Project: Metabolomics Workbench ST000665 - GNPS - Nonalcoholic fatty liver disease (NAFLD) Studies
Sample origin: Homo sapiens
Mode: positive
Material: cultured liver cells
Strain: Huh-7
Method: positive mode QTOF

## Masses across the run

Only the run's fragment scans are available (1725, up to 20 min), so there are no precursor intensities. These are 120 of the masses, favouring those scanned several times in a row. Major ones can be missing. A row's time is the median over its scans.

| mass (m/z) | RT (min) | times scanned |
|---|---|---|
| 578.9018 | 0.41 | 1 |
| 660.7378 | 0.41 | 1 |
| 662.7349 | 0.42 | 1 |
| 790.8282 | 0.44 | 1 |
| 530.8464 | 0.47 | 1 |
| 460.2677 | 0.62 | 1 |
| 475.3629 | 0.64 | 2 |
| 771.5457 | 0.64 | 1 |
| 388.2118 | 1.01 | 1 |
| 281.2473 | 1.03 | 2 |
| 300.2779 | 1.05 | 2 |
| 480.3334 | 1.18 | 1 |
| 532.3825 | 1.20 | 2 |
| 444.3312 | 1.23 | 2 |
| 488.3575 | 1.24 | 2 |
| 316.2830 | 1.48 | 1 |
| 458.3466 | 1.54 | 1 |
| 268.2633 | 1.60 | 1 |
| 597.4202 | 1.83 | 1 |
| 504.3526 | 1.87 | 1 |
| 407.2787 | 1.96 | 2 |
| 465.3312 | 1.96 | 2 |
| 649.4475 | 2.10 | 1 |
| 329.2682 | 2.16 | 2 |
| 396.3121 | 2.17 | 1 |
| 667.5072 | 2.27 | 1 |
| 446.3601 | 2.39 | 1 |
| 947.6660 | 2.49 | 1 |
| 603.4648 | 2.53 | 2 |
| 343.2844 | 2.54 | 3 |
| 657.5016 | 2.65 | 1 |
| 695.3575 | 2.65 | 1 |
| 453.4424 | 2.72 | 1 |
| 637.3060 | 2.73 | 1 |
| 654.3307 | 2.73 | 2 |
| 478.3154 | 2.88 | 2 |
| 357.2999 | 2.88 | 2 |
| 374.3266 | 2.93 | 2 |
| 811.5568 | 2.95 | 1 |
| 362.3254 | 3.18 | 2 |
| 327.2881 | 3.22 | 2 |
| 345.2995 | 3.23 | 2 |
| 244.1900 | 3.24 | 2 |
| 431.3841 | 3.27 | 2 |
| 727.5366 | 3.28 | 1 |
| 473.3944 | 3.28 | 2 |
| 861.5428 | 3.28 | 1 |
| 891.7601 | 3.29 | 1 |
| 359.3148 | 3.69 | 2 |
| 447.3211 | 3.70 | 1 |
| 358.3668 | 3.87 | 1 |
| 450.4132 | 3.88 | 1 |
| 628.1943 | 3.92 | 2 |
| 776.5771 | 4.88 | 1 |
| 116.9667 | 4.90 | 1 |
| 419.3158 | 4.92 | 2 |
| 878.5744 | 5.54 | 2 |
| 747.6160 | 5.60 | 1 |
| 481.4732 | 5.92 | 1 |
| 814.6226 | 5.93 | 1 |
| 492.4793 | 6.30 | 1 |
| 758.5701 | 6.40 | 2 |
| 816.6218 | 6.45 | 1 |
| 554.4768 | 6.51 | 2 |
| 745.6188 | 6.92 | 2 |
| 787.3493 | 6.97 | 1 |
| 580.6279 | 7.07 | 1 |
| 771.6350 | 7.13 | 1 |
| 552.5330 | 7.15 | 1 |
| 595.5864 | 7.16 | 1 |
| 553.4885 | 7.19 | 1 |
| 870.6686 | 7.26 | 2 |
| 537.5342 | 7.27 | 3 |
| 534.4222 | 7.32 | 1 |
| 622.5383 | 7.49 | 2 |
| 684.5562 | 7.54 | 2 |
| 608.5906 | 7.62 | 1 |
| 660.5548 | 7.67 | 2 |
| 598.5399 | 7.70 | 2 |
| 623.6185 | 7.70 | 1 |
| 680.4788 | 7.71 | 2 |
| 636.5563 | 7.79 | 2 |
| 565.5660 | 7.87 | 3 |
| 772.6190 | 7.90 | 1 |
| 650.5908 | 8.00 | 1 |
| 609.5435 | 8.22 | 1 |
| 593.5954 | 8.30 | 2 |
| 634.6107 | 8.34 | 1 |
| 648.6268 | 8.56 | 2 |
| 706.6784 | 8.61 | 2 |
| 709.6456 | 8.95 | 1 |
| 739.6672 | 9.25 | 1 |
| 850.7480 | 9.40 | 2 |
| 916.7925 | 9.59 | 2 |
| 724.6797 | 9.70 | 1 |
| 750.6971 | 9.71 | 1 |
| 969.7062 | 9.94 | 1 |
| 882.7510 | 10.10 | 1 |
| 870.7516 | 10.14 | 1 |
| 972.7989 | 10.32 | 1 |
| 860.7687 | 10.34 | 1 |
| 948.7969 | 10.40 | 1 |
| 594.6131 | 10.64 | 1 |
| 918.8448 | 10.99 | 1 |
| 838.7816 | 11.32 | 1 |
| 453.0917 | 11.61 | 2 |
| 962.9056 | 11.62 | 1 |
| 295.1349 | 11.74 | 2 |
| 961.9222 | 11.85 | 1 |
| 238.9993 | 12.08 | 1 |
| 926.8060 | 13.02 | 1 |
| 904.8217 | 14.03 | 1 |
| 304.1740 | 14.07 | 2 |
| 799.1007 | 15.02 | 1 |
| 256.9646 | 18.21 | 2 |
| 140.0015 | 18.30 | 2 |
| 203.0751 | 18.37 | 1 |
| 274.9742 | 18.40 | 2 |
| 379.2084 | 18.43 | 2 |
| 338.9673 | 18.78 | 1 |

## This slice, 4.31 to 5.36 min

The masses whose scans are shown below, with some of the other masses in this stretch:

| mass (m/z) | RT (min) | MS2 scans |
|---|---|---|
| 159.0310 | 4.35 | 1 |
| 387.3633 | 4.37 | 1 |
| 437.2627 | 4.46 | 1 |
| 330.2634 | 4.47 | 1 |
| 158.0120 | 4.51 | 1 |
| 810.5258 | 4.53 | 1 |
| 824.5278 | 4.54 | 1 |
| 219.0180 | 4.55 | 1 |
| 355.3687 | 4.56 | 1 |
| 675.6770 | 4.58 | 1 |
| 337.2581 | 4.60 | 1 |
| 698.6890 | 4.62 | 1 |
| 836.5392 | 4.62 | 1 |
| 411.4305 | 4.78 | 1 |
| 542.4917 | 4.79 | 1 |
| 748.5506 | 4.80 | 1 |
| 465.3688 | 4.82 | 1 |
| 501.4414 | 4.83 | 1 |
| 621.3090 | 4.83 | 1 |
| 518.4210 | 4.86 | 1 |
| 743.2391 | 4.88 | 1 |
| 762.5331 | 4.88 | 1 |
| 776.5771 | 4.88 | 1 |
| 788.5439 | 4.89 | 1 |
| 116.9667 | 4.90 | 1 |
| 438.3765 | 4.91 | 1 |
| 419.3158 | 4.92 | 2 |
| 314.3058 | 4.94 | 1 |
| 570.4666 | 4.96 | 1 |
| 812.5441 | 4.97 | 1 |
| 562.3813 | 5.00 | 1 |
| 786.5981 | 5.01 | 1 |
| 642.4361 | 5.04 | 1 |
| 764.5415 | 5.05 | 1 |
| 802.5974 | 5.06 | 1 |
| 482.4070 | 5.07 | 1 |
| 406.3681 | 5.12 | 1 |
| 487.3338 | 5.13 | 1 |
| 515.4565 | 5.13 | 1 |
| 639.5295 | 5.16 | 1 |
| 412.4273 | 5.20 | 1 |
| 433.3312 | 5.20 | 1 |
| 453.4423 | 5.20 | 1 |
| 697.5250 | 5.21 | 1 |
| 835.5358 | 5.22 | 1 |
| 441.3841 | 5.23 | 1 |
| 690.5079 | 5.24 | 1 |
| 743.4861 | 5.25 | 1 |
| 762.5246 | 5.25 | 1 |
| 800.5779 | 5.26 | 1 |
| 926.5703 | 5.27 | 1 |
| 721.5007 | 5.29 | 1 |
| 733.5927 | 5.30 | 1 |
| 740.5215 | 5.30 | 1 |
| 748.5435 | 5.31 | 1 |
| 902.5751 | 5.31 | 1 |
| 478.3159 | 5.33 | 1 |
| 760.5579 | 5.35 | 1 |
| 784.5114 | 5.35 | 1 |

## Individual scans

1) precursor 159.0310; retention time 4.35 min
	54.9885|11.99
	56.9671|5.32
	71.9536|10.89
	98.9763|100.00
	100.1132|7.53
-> Likely inorganic or metal-containing ion.

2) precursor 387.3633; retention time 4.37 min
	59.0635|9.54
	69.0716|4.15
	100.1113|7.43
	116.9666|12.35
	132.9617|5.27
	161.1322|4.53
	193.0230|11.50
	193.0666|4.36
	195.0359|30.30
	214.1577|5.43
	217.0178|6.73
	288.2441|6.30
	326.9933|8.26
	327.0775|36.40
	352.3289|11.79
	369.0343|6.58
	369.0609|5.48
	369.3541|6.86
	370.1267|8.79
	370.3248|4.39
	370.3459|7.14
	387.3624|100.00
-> Best ion formula, uncertain: C27H47O+. This scan alone may not settle the call.

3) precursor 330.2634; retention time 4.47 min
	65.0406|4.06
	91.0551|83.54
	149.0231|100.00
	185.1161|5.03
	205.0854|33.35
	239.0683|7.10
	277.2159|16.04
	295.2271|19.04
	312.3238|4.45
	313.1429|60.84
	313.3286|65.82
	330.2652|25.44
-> Ion formula C18H36NO4+; adduct and structure open.

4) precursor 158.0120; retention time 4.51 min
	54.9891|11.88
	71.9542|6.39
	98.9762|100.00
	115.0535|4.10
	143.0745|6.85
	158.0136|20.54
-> Likely inorganic or metal-containing ion.

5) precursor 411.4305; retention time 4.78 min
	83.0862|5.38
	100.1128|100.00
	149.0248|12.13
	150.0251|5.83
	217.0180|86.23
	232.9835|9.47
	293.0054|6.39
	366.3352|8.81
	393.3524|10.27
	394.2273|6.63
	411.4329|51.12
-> Low-mass fragments fit 100.1128 C6H14N+, 83.0862 C6H11+. Formula: undetermined. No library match.

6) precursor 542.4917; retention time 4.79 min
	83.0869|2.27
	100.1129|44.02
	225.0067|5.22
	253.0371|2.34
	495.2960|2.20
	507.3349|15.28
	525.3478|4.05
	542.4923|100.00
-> Low-mass fragments fit 100.1129 C6H14N+, 83.0869 C6H11+. Formula: undetermined. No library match.

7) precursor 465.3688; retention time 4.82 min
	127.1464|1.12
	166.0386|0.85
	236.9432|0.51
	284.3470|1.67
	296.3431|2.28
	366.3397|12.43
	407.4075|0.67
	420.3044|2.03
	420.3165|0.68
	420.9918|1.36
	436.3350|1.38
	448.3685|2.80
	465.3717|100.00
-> Ion formula C30H50NaO2+; adduct and structure open. This ion alone may not settle the call.

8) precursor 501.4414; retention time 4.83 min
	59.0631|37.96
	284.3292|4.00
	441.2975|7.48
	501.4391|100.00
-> Best ion formula, uncertain: C32H57N2O2+. This ion alone may not settle the call.

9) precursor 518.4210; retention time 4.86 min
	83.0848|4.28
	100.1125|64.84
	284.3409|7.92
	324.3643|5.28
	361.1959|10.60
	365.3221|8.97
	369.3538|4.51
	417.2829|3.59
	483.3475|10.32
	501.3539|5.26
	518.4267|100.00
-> Low-mass fragments fit 100.1125 C6H14N+, 83.0848 C6H11+. Candidate ion formulas, none certain: C32H56NO4+, score 0.13. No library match.

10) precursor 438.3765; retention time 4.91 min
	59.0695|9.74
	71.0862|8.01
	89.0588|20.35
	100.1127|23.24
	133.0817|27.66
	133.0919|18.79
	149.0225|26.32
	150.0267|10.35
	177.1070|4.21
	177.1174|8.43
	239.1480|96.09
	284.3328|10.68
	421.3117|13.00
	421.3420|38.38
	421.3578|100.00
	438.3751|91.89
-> Low-mass fragments fit 100.1127 C6H14N+, 71.0862 C5H11+. Formula: undetermined. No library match.

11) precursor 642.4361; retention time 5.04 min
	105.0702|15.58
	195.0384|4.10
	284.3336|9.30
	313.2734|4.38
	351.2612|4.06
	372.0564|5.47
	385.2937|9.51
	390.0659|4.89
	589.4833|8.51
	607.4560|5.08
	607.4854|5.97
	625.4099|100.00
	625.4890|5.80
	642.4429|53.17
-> Candidate ion formulas, none certain: C38H60NO7+, score 0.59. If right, neutral C38H56O7, [M+NH4]+. Assuming C38H60NO7+: fragment formulas: 625.4099 C38H57O7+, 385.2937 C22H41O5+, 313.2734 C19H37O3+, 284.3336 C19H42N+, 105.0702 C8H9+. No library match.

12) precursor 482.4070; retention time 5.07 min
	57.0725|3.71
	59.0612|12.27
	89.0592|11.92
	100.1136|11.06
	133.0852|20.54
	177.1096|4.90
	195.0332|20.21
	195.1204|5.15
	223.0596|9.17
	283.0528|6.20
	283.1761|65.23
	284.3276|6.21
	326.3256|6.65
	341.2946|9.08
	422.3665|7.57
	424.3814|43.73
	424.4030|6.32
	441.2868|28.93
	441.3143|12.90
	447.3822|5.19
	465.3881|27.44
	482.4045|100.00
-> Low-mass fragments fit 89.0592 C4H9O2+, 59.0612 C2H7N2+. Commonly read as 89.0592 (polyethylene glycol unit), though other structures fit. Formula: undetermined. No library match.

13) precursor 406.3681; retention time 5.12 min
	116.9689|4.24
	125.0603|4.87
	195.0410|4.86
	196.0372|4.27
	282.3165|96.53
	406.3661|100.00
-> Candidate ion formulas, none certain: C26H48NO2+, score 0.32. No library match.

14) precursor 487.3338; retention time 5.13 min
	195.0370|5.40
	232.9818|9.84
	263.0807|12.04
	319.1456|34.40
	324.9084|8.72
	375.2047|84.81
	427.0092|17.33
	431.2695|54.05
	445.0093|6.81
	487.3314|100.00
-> Likely formula C30H47O3P ([M+H]+, ion C30H48O3P+).

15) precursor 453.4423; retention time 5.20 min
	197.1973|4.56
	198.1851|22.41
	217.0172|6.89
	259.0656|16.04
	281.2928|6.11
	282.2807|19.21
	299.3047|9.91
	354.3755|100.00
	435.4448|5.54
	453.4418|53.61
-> Candidate ion formulas, none certain: C28H57N2O2+, score 0.18. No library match.

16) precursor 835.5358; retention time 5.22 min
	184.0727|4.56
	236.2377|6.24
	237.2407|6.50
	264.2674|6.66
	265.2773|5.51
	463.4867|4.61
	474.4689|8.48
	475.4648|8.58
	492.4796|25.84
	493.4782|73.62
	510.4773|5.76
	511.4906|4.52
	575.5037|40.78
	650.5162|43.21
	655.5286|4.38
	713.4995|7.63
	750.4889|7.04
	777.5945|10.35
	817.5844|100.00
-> Best ion formula, uncertain: C43H80O13P+.
Peak formulas, by exact mass: 463.4867 = C32H63O+; 493.4782 = C36H61+; 511.4906 = C36H63O+; 575.5037 = C37H67O4+; 650.5162 = C39H70O7+•; 713.4995 = C36H74O11P+

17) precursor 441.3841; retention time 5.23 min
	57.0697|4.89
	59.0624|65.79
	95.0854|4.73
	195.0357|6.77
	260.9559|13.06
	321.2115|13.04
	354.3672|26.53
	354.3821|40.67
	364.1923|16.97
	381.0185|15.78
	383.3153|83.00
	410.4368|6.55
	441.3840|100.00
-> Low-mass fragments fit 95.0854 C7H11+, 57.0697 C4H9+. Formula: undetermined. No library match.

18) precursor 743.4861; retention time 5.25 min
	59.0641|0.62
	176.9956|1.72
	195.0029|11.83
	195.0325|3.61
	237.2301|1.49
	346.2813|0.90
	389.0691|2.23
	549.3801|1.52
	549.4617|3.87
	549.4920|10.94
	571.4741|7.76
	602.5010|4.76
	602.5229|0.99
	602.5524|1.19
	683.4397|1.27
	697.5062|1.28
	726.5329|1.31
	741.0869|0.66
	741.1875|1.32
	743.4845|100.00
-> Best ion formula, uncertain: C38H73NaO10P+.
Peak formulas, by exact mass: 195.0029 = C3H9NaO6P+; 549.3801 = C30H54NaO7+; 549.4920 = C35H65O4+; 743.4845 = C38H73NaO10P+ (precursor)

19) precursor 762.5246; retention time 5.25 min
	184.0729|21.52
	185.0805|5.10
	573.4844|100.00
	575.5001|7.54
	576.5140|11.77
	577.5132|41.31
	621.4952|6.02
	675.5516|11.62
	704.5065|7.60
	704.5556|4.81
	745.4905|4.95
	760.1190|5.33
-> Ion formula C40H77NO10P+; adduct and structure open.
Peak formulas, by exact mass: 184.0729 = C5H15NO4P+; 185.0805 = C9H13O4+; 576.5140 = C33H71NO4P+

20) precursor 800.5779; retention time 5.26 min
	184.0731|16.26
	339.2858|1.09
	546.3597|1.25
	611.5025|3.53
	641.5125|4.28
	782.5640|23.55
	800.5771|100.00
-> Best ion formula, uncertain: C44H83NO9P+.
Peak formulas, by exact mass: 184.0731 = C5H15NO4P+; 546.3597 = C28H53NO7P+; 611.5025 = C33H72O7P+; 800.5771 = C44H83NO9P+ (precursor)

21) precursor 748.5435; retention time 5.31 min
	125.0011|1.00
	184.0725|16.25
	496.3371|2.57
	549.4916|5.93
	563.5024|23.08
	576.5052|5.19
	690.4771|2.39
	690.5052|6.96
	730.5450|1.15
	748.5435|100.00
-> Candidate ion formulas, none certain: C40H79NO9P+, score 0.29. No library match.

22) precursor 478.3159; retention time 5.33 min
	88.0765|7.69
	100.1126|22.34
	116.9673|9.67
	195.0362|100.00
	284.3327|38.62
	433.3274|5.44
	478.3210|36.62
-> Low-mass fragments fit 100.1126 C6H14N+, 88.0765 C4H10NO+. Formula: undetermined. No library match.

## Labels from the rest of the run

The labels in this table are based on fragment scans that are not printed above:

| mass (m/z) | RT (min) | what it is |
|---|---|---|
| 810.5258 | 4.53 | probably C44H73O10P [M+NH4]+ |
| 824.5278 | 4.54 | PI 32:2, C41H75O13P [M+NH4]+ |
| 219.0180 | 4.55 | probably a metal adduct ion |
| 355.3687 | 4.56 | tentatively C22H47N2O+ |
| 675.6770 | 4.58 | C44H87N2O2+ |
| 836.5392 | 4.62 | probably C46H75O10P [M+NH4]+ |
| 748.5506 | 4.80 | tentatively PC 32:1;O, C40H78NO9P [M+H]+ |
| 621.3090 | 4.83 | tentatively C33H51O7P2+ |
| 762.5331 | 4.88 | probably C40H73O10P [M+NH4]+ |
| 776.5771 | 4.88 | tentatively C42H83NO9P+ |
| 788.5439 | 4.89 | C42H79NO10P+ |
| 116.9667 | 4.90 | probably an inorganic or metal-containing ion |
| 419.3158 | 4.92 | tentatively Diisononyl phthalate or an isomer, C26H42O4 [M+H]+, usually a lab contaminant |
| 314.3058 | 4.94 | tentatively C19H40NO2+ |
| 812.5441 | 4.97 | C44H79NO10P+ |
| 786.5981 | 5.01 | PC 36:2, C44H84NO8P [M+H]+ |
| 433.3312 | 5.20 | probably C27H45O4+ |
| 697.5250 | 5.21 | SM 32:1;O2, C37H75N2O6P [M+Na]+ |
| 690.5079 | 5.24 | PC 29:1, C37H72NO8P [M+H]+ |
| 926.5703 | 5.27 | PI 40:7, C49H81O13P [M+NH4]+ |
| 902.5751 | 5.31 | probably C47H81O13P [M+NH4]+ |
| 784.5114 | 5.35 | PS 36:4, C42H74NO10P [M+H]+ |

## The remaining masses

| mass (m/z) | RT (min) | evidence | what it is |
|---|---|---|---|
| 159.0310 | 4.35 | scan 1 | probably an inorganic or metal-containing ion |
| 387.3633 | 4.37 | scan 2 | tentatively C27H47O+ |
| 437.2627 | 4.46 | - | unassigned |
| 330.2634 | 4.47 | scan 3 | probably C18H36NO4+ |
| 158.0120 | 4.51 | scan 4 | probably an inorganic or metal-containing ion |
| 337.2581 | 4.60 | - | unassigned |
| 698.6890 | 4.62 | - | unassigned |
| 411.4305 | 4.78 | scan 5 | unassigned |
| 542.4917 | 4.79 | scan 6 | unassigned |
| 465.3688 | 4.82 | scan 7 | probably C30H50NaO2+ |
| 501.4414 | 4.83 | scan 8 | tentatively C32H57N2O2+ |
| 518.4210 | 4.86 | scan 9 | unassigned |
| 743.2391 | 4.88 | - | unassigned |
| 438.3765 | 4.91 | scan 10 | unassigned |
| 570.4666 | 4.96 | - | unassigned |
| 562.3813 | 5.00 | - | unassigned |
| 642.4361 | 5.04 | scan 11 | unassigned |
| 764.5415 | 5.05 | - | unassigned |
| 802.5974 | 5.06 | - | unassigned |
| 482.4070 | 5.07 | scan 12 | unassigned |
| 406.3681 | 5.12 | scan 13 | unassigned |
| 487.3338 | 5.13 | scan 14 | probably C30H47O3P [M+H]+ |
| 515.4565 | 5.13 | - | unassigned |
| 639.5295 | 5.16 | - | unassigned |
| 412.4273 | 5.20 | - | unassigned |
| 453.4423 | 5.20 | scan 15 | unassigned |
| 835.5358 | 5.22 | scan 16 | tentatively C43H80O13P+ |
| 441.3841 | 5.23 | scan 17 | unassigned |
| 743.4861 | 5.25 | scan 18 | tentatively C38H73NaO10P+ |
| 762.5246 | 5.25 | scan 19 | C40H77NO10P+ |
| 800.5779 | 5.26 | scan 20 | tentatively C44H83NO9P+ |
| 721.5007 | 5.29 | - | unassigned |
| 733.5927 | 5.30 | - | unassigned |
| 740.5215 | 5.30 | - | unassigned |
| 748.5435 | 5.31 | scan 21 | unassigned |
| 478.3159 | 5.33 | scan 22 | unassigned |
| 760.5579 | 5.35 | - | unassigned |